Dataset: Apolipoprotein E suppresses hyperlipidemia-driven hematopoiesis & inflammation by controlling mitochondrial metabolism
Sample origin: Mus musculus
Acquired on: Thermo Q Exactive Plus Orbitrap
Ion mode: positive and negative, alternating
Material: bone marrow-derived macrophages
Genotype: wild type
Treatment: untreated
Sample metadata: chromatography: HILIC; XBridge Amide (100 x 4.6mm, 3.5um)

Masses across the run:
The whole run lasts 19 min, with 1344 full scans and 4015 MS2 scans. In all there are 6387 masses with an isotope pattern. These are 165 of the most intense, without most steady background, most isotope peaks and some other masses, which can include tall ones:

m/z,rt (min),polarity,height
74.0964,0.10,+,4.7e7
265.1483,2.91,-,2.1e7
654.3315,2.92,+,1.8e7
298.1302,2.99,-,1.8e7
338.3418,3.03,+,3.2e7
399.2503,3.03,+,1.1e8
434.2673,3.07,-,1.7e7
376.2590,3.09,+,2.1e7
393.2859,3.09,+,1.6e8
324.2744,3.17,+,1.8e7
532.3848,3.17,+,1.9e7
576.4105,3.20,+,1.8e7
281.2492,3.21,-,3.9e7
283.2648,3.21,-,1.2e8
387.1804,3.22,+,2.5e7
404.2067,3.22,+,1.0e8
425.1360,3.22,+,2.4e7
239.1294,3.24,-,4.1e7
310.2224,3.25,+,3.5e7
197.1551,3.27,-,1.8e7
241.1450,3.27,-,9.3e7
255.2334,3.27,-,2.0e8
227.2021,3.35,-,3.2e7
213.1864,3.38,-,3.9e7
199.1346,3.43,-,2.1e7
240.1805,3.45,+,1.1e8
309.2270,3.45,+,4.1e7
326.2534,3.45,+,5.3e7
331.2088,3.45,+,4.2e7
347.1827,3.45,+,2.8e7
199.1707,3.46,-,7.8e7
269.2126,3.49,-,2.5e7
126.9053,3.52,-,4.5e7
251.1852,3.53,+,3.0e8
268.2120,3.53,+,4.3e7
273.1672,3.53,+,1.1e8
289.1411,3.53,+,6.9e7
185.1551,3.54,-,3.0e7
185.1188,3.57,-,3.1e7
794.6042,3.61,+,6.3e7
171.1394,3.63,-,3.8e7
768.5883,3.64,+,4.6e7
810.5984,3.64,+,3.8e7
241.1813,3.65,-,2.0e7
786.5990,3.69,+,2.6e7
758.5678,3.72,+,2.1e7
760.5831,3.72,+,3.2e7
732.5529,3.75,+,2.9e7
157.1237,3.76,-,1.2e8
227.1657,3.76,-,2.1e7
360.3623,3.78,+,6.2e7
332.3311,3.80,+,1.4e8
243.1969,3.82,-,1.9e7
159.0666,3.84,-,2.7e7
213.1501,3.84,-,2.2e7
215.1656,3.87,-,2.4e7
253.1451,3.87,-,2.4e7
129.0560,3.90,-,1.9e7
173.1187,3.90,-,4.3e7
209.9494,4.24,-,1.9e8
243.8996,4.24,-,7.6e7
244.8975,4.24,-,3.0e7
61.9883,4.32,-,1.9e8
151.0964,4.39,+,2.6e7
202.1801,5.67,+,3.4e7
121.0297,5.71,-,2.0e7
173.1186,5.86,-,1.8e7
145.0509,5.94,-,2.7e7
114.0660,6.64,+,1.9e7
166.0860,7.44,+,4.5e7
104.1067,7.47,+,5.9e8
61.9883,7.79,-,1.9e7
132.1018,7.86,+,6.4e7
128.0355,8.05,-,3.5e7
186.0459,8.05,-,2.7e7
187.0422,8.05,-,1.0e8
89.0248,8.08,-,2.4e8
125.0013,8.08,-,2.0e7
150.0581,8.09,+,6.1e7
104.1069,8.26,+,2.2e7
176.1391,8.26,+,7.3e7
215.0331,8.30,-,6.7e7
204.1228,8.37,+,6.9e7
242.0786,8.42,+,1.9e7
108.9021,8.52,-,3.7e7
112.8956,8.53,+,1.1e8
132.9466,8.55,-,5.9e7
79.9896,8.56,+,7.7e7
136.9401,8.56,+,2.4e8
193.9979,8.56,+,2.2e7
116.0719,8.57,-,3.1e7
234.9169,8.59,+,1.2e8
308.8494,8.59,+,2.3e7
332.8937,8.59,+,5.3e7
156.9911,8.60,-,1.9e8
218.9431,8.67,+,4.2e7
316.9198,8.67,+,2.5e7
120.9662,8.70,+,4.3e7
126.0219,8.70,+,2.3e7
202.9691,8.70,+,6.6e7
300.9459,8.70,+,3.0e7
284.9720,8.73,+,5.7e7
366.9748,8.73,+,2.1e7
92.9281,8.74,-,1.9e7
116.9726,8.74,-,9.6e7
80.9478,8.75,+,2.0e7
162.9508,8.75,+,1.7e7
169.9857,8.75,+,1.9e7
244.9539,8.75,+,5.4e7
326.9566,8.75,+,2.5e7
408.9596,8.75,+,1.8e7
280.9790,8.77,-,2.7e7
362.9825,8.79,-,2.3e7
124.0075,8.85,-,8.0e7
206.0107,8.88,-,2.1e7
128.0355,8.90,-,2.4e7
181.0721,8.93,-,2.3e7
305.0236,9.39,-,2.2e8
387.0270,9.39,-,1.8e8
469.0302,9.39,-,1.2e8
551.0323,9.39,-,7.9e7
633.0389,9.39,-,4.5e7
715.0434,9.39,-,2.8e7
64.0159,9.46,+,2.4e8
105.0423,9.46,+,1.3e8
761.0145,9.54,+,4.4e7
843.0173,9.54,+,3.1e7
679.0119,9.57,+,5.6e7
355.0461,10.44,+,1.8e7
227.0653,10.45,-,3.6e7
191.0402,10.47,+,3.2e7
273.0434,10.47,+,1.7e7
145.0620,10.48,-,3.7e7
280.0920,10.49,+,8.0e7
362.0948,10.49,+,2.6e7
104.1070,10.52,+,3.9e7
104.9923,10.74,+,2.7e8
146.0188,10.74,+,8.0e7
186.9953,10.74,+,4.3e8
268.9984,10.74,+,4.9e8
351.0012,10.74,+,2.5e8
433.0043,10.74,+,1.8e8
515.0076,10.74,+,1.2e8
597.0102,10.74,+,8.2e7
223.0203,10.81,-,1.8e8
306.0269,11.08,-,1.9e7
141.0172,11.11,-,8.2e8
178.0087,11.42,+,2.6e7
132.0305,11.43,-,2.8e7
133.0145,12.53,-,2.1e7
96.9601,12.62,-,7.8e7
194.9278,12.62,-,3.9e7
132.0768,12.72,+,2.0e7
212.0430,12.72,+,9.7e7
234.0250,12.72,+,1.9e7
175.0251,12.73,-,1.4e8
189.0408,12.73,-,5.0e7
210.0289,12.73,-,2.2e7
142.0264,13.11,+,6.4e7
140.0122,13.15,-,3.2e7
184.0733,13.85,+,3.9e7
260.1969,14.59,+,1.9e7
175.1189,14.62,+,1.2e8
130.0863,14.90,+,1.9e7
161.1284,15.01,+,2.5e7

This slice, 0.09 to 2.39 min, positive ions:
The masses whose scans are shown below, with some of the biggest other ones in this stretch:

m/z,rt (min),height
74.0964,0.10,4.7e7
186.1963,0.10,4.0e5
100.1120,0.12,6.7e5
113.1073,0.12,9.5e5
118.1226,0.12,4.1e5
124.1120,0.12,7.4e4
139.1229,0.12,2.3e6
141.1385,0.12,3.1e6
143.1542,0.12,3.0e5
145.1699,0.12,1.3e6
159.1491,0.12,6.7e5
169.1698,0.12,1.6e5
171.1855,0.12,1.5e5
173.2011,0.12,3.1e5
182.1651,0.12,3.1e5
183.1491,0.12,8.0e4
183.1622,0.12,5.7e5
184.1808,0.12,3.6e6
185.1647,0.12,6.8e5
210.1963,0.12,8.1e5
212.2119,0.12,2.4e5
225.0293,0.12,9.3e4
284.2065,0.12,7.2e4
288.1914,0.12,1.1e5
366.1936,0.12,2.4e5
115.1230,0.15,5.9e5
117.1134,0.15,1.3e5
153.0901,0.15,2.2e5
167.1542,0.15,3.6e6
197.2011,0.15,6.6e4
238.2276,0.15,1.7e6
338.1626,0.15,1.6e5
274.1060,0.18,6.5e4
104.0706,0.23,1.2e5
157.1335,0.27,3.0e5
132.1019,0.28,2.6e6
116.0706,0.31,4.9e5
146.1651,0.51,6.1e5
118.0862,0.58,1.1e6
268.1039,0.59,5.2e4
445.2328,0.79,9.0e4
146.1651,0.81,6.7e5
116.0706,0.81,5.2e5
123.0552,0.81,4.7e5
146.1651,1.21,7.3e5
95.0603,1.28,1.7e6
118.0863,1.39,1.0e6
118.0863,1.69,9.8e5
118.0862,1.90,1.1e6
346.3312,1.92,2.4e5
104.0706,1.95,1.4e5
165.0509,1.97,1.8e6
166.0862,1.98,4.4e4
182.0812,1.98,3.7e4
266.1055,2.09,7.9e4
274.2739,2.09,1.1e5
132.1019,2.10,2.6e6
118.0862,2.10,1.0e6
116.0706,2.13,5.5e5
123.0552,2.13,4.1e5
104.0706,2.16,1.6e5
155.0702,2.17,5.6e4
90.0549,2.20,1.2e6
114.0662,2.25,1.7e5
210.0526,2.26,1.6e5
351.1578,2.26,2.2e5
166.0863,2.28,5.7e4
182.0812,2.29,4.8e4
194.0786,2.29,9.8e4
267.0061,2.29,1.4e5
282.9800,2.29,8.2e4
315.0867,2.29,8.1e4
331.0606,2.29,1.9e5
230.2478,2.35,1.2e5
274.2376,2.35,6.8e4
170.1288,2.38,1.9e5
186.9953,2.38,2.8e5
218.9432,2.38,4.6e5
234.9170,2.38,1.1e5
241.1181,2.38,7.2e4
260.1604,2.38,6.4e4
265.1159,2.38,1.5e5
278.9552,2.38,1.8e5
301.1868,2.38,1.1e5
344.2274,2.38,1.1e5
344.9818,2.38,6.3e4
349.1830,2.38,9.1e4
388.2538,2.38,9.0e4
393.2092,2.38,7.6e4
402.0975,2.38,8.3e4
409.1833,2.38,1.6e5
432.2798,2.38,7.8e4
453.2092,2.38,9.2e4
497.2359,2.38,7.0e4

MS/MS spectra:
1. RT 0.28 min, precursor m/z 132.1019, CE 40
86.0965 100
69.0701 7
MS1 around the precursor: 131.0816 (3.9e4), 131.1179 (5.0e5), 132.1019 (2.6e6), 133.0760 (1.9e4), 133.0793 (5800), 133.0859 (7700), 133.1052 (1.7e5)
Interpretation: The ion is C6H14NO2+. Confidence 1.00. Likely class: Carboxylic acids and derivatives.
Candidates for C6H13NO2 [M+H]+, with the chance of each: Isoleucine, CCC(C)C(N)C(=O)O 14% | Leucine, CC(C)CC(N)C(=O)O 8% | not listed 78%
Annotated peaks: 86.0965 C5H12N+ | 69.0701 C5H9+

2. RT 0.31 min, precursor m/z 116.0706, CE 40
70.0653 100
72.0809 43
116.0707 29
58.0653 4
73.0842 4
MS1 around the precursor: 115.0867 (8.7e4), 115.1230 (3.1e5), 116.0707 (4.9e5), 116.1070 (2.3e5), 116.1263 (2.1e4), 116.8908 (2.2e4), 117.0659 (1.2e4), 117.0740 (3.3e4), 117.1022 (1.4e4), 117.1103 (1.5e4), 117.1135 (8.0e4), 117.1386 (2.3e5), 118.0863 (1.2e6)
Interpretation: Best structure, with high confidence: Proline, O=C(O)C1CCCN1 (C5H9NO2, [M+H]+). Confidence 0.96. Likely class: Carboxylic acids and derivatives.
Candidates for C5H9NO2 [M+H]+, with the chance of each: Proline, O=C(O)C1CCCN1 96% | not listed 4%
Annotated peaks: 116.0707 C5H10NO2+ (precursor) | 72.0809 C4H10N+ | 70.0653 C4H8N+ pyrrolinium (proline/pyrrolidine immonium)

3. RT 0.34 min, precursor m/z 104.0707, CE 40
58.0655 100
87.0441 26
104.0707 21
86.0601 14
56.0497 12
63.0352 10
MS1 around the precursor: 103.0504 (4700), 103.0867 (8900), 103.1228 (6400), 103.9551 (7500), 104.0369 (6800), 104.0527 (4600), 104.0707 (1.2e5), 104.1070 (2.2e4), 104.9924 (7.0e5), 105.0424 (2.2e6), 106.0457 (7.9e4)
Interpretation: Ion C4H10NO2+, likely [M+H]+ of C4H9NO2; structure open. Confidence 0.87.
Annotated peaks: 104.0707 C4H10NO2+ (precursor) | 87.0441 C4H7O2+ | 86.0601 C4H8NO+ | 58.0655 C3H8N+ | 56.0497 C3H6N+

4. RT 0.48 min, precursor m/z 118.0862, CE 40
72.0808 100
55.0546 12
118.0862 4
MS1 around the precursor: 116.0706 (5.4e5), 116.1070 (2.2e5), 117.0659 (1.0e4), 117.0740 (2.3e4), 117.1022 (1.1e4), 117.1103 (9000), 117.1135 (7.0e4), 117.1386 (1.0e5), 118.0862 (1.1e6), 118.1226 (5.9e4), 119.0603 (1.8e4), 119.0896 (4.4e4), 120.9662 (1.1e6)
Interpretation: The ion is C5H12NO2+. Confidence 1.00.
Annotated peaks: 118.0862 C5H12NO2+ (precursor) | 72.0808 C4H10N+ | 55.0546 C4H7+

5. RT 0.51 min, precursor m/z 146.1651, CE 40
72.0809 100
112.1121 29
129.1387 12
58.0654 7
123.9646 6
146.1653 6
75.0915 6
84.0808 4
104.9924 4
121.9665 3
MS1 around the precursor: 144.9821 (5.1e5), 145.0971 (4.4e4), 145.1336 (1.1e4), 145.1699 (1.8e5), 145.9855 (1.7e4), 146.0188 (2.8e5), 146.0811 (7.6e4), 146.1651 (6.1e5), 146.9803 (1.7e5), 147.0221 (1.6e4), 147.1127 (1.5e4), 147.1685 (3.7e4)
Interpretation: Putatively spermidine (C7H19N3, [M+H]+): NCCCCNCCCN.
Annotated peaks: 146.1653 C7H20N3+ (precursor) | 129.1387 C7H17N2+ | 75.0915 C3H11N2+ | 72.0809 C4H10N+ from *CCCCN | 58.0654 C3H8N+

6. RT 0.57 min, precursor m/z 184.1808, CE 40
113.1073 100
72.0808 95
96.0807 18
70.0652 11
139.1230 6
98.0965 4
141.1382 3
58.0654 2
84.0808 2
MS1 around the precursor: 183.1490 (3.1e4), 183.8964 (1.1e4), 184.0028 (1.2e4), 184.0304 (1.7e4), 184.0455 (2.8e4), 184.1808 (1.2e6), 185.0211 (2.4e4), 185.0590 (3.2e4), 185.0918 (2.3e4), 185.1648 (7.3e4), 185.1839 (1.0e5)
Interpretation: The ion is C10H22N3+. Confidence 1.00.
Annotated peaks: 139.1230 C8H15N2+ | 113.1073 C6H13N2+ | 98.0965 C6H12N+ | 96.0807 C6H10N+ | 72.0808 C4H10N+ | 70.0652 C4H8N+

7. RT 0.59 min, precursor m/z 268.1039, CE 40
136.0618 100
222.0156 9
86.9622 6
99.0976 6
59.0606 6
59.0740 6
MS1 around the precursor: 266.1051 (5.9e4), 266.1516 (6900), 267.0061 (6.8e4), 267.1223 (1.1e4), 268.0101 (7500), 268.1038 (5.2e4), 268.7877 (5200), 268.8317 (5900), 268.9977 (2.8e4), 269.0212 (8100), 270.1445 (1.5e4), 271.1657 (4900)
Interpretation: The ion is C10H14N5O4+. Confidence 0.99.
Candidates for C10H13N5O4 [M+H]+, with the chance of each: Adenosine, Nc1ncnc2c1ncn2C1OC(CO)C(O)C1O 35% | 2-(hydroxymethyl)-5-(2-imino-1H-purin-9-yl)oxolane-3,4-diol, N=c1nc2c(c[nH]1)ncn2C1OC(CO)C(O)C1O 5% | not listed 60%
Annotated peaks: 136.0618 C5H6N5+ | 59.0606 C2H7N2+

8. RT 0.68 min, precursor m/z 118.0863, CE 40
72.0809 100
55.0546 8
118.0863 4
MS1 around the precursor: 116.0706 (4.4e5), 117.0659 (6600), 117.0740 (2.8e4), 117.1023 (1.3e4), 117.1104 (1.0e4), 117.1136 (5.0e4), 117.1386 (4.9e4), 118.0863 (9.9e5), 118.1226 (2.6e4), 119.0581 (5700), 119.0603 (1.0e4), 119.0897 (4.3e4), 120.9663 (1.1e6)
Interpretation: The ion is C5H12NO2+. Confidence 1.00.
Annotated peaks: 118.0863 C5H12NO2+ (precursor) | 72.0809 C4H10N+ | 55.0546 C4H7+

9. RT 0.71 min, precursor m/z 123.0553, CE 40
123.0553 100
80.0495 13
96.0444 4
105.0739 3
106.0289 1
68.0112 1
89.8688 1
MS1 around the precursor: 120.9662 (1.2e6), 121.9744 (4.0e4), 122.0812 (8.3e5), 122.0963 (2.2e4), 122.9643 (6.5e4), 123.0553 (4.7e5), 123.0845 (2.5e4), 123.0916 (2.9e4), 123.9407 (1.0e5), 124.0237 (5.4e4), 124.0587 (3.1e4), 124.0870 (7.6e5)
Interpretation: Best structure, with high confidence: Nicotinamide, NC(=O)c1cccnc1 (C6H6N2O, [M+H]+). Confidence 0.90. Likely class: Pyridines and derivatives.
Candidates for C6H6N2O [M+H]+, with the chance of each: Nicotinamide, NC(=O)c1cccnc1 90% | not listed 10%
Annotated peaks: 123.0553 C6H7N2O+ (precursor) | 106.0289 C6H4NO+ | 96.0444 C5H6NO+ | 80.0495 C5H6N+

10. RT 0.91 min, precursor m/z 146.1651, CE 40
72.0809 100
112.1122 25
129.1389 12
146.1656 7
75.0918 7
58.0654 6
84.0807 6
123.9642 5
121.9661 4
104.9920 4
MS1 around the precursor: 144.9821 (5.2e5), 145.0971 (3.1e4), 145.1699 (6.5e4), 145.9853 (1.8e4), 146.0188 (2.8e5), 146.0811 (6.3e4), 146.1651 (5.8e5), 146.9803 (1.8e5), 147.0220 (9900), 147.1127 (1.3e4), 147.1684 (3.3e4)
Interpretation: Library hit: spermidine; C7H19N3; [M+H]+; NCCCCNCCCN. Compound class: Organic nitrogen compounds / Organonitrogen compounds.
Annotated peaks: 146.1656 C7H20N3+ (precursor) | 129.1389 C7H17N2+ | 75.0918 C3H11N2+ | 72.0809 C4H10N+ from *CCCCN | 58.0654 C3H8N+

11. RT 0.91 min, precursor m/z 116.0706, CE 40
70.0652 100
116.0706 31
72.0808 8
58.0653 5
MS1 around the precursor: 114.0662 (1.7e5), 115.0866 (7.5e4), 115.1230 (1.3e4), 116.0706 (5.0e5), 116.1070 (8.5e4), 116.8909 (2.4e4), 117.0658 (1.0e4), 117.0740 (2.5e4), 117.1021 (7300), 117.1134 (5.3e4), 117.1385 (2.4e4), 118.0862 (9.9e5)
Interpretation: The ion is C5H10NO2+. Confidence 1.00. Likely class: Carboxylic acids and derivatives.
Candidates for C5H9NO2 [M+H]+, with the chance of each: Proline, O=C(O)C1CCCN1 36% | Allylglycine, C=CCC(N)C(=O)O 3% | not listed 61%
Annotated peaks: 116.0706 C5H10NO2+ (precursor) | 72.0808 C4H10N+ | 70.0652 C4H8N+ | 58.0653 C3H8N+

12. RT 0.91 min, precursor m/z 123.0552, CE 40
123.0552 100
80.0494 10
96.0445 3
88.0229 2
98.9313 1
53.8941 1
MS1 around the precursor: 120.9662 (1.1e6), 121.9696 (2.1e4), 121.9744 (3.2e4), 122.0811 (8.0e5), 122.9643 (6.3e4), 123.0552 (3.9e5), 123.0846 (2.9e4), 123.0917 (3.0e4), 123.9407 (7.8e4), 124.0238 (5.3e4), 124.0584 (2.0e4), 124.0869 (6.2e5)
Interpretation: Ion C6H7N2O+, likely [M+H]+ of C6H6N2O; structure open. Confidence 0.91.
Annotated peaks: 123.0552 C6H7N2O+ (precursor) | 96.0445 C5H6NO+ | 80.0494 C5H6N+

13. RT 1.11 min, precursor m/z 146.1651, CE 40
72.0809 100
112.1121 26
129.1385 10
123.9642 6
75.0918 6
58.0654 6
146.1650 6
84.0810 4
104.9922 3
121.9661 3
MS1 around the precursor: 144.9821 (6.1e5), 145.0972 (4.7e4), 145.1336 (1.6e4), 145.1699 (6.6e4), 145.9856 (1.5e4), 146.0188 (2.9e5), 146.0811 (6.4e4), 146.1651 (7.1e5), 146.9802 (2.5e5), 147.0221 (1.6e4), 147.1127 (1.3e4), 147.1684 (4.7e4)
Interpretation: Neutral formula C7H19N3 ([M+H]+); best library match spermidine, SMILES NCCCCNCCCN.
Annotated peaks: 146.1650 C7H20N3+ (precursor) | 129.1385 C7H17N2+ | 75.0918 C3H11N2+ | 72.0809 C4H10N+ from *CCCCN | 58.0654 C3H8N+

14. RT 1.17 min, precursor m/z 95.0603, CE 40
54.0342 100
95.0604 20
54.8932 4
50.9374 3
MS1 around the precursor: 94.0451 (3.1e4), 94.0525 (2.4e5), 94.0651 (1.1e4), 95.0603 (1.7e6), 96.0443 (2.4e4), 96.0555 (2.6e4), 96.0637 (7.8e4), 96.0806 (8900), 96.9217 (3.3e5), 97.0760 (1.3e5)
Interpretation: The ion is C5H7N2+. Confidence 0.98.
Annotated peaks: 95.0604 C5H7N2+ (precursor) | 54.0342 C3H4N+

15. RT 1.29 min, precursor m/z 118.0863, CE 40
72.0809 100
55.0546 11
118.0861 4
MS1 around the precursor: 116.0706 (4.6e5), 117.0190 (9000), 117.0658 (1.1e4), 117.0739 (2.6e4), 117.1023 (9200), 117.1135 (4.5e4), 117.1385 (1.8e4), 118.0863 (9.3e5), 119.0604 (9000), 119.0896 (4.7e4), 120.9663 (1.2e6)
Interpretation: The ion is C5H12NO2+. Confidence 1.00. Likely class: Carboxylic acids and derivatives.
Annotated peaks: 118.0861 C5H12NO2+ (precursor) | 72.0809 C4H10N+ | 55.0546 C4H7+

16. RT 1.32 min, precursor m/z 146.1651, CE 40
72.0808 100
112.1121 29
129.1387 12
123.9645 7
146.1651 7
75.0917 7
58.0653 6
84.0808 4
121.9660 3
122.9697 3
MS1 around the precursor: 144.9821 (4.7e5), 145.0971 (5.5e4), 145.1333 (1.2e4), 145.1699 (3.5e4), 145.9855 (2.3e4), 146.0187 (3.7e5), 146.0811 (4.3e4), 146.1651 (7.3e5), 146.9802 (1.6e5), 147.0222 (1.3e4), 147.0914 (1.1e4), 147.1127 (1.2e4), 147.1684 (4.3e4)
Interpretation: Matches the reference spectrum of spermidine. Formula C7H19N3, ion [M+H]+, structure NCCCCNCCCN.
Annotated peaks: 146.1651 C7H20N3+ (precursor) | 129.1387 C7H17N2+ | 75.0917 C3H11N2+ | 72.0808 C4H10N+ from *CCCCN | 58.0653 C3H8N+

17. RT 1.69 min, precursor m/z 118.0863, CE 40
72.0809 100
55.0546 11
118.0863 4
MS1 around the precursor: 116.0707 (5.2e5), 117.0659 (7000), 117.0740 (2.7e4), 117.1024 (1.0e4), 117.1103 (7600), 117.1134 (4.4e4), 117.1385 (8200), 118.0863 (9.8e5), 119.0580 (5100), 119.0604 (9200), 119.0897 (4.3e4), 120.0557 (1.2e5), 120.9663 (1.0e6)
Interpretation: The ion is C5H12NO2+. Confidence 1.00. Likely class: Carboxylic acids and derivatives.
Annotated peaks: 118.0863 C5H12NO2+ (precursor) | 72.0809 C4H10N+ | 55.0546 C4H7+

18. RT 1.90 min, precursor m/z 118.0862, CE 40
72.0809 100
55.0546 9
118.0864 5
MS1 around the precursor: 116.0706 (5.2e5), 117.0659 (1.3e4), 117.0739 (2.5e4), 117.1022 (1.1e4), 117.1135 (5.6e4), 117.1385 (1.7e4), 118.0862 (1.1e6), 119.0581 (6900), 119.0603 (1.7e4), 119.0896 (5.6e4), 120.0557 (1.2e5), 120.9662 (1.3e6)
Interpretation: The ion is C5H12NO2+. Confidence 1.00. Likely class: Carboxylic acids and derivatives.
Annotated peaks: 118.0864 C5H12NO2+ (precursor) | 72.0809 C4H10N+ | 55.0546 C4H7+

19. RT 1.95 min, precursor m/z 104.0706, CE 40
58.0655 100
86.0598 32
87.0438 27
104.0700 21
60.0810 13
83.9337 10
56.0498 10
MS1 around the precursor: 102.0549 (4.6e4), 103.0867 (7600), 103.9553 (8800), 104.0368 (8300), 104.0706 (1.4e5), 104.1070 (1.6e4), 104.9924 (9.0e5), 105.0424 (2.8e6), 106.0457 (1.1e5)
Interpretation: Ion C4H10NO2+, likely [M+H]+ of C4H9NO2; structure open. Confidence 0.88.
Annotated peaks: 104.0700 C4H10NO2+ (precursor) | 87.0438 C4H7O2+ | 86.0598 C4H8NO+ | 60.0810 C3H10N+ | 58.0655 C3H8N+ | 56.0498 C3H6N+

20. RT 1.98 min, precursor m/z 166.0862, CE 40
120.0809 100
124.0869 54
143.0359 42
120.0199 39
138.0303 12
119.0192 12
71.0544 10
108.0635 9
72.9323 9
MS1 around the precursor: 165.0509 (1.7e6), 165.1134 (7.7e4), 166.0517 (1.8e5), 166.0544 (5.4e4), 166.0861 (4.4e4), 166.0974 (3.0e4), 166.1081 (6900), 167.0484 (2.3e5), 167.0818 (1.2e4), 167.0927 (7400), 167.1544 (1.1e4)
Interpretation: Tentatively Phenylalanine, NC(Cc1ccccc1)C(=O)O (C9H11NO2, [M+H]+). Confidence 0.51. The spectrum may be mixed.
Candidates for C9H11NO2 [M+H]+, with the chance of each: Phenylalanine, NC(Cc1ccccc1)C(=O)O 51% | phenyl-Alanine, CC(Nc1ccccc1)C(=O)O 4% | not listed 45%
Annotated peaks: 120.0809 C8H10N+ | 120.0199 C7H4O2+•

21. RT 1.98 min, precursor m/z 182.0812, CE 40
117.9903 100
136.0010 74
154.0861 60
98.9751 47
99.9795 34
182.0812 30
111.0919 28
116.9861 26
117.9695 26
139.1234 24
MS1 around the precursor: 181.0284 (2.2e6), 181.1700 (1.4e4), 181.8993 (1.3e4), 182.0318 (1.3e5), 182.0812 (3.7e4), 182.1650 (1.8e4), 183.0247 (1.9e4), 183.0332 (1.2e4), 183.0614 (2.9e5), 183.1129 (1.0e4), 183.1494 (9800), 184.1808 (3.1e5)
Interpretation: Tentative composition C9H12NO3+. The call may need more than this one scan. Some main peaks are unassigned, so the spectrum may be mixed. The spectrum may be mixed.

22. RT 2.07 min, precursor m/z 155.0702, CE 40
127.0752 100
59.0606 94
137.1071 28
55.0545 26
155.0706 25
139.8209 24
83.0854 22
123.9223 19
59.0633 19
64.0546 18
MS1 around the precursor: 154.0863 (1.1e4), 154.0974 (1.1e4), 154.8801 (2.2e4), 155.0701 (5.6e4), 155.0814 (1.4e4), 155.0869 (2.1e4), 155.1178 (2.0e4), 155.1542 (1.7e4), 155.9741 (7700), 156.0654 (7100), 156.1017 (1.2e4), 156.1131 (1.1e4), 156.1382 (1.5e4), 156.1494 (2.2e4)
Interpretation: Tentative composition C8H11O3+. The spectrum may be mixed.

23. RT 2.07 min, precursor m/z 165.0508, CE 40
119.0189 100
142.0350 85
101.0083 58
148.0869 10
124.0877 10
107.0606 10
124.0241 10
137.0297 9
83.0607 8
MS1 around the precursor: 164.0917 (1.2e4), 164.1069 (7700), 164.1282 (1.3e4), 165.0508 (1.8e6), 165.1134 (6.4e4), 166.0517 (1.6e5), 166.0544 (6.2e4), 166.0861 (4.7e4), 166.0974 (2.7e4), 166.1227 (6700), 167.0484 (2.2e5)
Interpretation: Probably not a sample metabolite as such: magnesium adduct ion, MgC6H9N2O2+. Confidence 0.65.

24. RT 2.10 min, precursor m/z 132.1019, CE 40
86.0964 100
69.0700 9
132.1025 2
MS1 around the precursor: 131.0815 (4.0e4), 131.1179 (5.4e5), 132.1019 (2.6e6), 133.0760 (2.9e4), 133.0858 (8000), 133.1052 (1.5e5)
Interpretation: Ion C6H14NO2+, likely [M+H]+ of C6H13NO2; structure open. Confidence 0.71. Likely class: Carboxylic acids and derivatives.
Candidates for C6H13NO2 [M+H]+, with the chance of each: Leucine, CC(C)CC(N)C(=O)O 14% | Isoleucine, CCC(C)C(N)C(=O)O 10% | Norleucine, CCCCC(N)C(=O)O 4% | not listed 72%
Annotated peaks: 132.1025 C6H14NO2+ (precursor) | 86.0964 C5H12N+ | 69.0700 C5H9+

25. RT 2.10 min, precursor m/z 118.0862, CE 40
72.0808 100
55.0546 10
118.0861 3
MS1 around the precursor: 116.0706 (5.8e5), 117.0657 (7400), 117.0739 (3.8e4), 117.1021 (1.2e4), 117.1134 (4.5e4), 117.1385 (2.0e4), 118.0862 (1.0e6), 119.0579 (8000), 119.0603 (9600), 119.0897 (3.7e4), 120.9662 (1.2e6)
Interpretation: The ion is C5H12NO2+. Confidence 1.00. Likely class: Carboxylic acids and derivatives.
Annotated peaks: 118.0861 C5H12NO2+ (precursor) | 72.0808 C4H10N+ | 55.0546 C4H7+

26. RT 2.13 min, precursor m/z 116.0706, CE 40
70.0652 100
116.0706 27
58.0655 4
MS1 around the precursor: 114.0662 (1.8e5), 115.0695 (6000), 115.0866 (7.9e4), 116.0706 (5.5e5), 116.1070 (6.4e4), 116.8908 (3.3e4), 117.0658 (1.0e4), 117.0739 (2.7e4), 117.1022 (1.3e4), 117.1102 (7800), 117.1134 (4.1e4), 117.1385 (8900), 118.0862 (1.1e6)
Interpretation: [M+H]+ of C5H9NO2; probably Proline, O=C(O)C1CCCN1 or a near isomer. Confidence 0.84. Likely class: Carboxylic acids and derivatives.
Candidates for C5H9NO2 [M+H]+, with the chance of each: Proline, O=C(O)C1CCCN1 49% | not listed 51%
Annotated peaks: 116.0706 C5H10NO2+ (precursor) | 70.0652 C4H8N+ | 58.0655 C3H8N+

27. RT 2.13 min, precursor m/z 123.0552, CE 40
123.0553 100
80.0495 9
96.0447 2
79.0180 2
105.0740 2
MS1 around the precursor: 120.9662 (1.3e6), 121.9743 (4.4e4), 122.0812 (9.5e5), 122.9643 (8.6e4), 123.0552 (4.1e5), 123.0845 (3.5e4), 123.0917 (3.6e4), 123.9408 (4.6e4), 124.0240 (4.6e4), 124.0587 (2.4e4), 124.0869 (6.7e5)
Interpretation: Tentatively Nicotinamide, NC(=O)c1cccnc1 or a related isomer (C6H6N2O, [M+H]+). Confidence 0.53. Likely class: Pyridines and derivatives.
Candidates for C6H6N2O [M+H]+, with the chance of each: Nicotinamide, NC(=O)c1cccnc1 45% | Isonicotinamide, NC(=O)c1ccncc1 3% | not listed 52%
Annotated peaks: 123.0553 C6H7N2O+ (precursor) | 96.0447 C5H6NO+ | 80.0495 C5H6N+ | 79.0180 C5H3O+

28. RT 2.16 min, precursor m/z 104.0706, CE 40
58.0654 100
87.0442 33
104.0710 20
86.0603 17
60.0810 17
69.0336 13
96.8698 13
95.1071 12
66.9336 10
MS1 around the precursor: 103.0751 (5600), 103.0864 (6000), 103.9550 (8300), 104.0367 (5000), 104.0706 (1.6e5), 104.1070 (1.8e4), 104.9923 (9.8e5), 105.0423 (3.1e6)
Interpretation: Ion C4H10NO2+, likely [M+H]+ of C4H9NO2; structure open. Confidence 0.86.
Annotated peaks: 104.0710 C4H10NO2+ (precursor) | 87.0442 C4H7O2+ | 86.0603 C4H8NO+ | 69.0336 C4H5O+ | 60.0810 C3H10N+ | 58.0654 C3H8N+

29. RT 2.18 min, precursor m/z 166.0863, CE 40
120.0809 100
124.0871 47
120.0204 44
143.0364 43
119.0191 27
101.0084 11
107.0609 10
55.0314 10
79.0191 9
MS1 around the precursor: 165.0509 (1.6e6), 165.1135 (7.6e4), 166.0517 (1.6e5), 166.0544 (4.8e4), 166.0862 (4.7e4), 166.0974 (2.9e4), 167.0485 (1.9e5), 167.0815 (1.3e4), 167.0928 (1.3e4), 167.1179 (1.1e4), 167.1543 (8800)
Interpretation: Tentatively Phenylalanine, NC(Cc1ccccc1)C(=O)O (C9H11NO2, [M+H]+). Confidence 0.50. The spectrum may be mixed.
Candidates for C9H11NO2 [M+H]+, with the chance of each: Phenylalanine, NC(Cc1ccccc1)C(=O)O 50% | phenyl-Alanine, CC(Nc1ccccc1)C(=O)O 4% | not listed 46%
Annotated peaks: 120.0809 C8H10N+ | 120.0204 C7H4O2+•

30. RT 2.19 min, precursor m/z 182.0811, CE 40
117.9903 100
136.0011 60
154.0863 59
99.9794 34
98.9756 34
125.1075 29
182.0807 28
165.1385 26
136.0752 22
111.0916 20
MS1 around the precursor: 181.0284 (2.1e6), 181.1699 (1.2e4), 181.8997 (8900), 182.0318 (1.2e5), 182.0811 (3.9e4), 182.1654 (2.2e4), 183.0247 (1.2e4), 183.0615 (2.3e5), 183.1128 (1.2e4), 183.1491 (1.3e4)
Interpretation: Mass differences fit CO to 154.0863. The spectrum may be mixed.

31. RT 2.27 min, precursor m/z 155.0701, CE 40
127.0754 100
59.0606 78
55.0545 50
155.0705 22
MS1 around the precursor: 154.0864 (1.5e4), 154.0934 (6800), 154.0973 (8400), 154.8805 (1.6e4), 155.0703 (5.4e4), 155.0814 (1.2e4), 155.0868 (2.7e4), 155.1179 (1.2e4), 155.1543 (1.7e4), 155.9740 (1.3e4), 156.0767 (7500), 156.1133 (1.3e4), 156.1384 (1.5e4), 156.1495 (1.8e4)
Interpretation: Tentative composition C8H11O3+. Confidence 0.63. The spectrum may be mixed.
Annotated peaks: 155.0705 C8H11O3+ (precursor) | 127.0754 C7H11O2+ | 55.0545 C4H7+

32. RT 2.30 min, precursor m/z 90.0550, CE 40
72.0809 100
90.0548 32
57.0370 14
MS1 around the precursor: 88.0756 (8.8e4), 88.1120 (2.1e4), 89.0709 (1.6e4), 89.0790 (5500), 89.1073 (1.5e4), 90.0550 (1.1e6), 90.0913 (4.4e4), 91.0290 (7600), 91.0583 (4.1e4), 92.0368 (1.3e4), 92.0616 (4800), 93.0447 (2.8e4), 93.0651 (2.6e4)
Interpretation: The ion is C3H8NO2+. This scan alone may not settle the call. Some main peaks are unassigned, so the spectrum may be mixed.

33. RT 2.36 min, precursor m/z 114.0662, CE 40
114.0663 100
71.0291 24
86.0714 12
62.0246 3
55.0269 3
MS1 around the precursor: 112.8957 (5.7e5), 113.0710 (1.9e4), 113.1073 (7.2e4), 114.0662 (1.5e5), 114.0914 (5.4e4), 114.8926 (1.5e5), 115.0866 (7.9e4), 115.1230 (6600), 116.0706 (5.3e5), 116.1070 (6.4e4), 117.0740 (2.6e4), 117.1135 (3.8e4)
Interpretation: Tentative composition C4H8N3O+.

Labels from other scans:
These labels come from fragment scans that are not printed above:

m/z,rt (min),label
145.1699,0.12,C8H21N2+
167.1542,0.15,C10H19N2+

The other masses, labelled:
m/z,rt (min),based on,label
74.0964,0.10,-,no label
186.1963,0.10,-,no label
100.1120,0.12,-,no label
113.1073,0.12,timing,probably an in-source fragment of the molecule that gives 184.1808 (C10H22N3+)
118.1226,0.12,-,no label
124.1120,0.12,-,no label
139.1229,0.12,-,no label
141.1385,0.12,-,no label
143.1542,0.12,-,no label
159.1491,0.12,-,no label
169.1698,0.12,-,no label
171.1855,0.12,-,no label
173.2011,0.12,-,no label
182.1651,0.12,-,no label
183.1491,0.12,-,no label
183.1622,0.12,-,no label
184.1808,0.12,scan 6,C10H22N3+
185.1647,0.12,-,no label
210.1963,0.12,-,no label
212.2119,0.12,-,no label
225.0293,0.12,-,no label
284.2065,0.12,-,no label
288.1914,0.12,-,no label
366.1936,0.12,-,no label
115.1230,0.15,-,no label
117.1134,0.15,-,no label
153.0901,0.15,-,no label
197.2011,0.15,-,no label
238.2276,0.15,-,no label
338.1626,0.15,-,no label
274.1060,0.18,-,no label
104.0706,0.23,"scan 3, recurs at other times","probably C4H9NO2 [M+H]+ (perhaps background, or a peak's tail)"
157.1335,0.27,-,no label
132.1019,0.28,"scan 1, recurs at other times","C6H14NO2+ (perhaps background, or a peak's tail)"
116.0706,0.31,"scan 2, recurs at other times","Proline, C5H9NO2 [M+H]+ (perhaps background, or a peak's tail)"
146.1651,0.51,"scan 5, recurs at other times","putatively spermidine, C7H19N3 [M+H]+ (perhaps background, or a peak's tail)"
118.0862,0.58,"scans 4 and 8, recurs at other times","C5H12NO2+ (perhaps background, or a peak's tail)"
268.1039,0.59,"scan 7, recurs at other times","C10H14N5O4+ (perhaps background, or a peak's tail)"
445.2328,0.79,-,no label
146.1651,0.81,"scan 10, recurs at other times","putatively spermidine, C7H19N3 [M+H]+ (perhaps background, or a peak's tail)"
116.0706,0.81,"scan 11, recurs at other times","C5H10NO2+ (perhaps background, or a peak's tail)"
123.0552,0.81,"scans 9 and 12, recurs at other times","Nicotinamide, C6H6N2O [M+H]+ (perhaps background, or a peak's tail)"
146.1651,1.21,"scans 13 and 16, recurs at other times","putatively spermidine, C7H19N3 [M+H]+ (perhaps background, or a peak's tail)"
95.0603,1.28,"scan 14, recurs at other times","C5H7N2+ (perhaps background, or a peak's tail)"
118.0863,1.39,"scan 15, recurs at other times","C5H12NO2+ (perhaps background, or a peak's tail)"
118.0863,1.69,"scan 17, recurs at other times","C5H12NO2+ (perhaps background, or a peak's tail)"
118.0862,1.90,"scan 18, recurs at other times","C5H12NO2+ (perhaps background, or a peak's tail)"
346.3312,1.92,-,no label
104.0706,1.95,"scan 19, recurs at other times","probably C4H9NO2 [M+H]+ (perhaps background, or a peak's tail)"
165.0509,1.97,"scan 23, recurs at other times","probably a magnesium adduct ion (perhaps background, or a peak's tail)"
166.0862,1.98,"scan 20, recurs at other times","tentatively Phenylalanine, C9H11NO2 [M+H]+ (the spectrum may be mixed) (perhaps background, or a peak's tail)"
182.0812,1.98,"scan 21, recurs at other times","tentatively C9H12NO3+ (the spectrum may be mixed) (perhaps background, or a peak's tail)"
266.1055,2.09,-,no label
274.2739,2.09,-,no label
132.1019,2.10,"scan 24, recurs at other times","probably C6H13NO2 [M+H]+ (perhaps background, or a peak's tail)"
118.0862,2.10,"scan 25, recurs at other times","C5H12NO2+ (perhaps background, or a peak's tail)"
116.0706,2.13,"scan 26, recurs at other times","likely Proline or an isomer, C5H9NO2 [M+H]+ (perhaps background, or a peak's tail)"
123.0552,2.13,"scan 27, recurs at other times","tentatively Nicotinamide or an isomer, C6H6N2O [M+H]+ (perhaps background, or a peak's tail)"
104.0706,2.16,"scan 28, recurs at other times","probably C4H9NO2 [M+H]+ (perhaps background, or a peak's tail)"
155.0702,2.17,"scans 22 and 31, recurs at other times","tentatively C8H11O3+ (the spectrum may be mixed) (perhaps background, or a peak's tail)"
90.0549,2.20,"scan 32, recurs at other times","probably C3H8NO2+ (the spectrum may be mixed) (perhaps background, or a peak's tail)"
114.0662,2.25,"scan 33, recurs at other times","tentatively C4H8N3O+ (perhaps background, or a peak's tail)"
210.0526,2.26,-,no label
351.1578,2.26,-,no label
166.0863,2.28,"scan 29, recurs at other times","tentatively Phenylalanine, C9H11NO2 [M+H]+ (the spectrum may be mixed) (perhaps background, or a peak's tail)"
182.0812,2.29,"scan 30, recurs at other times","no label (perhaps background, or a peak's tail)"
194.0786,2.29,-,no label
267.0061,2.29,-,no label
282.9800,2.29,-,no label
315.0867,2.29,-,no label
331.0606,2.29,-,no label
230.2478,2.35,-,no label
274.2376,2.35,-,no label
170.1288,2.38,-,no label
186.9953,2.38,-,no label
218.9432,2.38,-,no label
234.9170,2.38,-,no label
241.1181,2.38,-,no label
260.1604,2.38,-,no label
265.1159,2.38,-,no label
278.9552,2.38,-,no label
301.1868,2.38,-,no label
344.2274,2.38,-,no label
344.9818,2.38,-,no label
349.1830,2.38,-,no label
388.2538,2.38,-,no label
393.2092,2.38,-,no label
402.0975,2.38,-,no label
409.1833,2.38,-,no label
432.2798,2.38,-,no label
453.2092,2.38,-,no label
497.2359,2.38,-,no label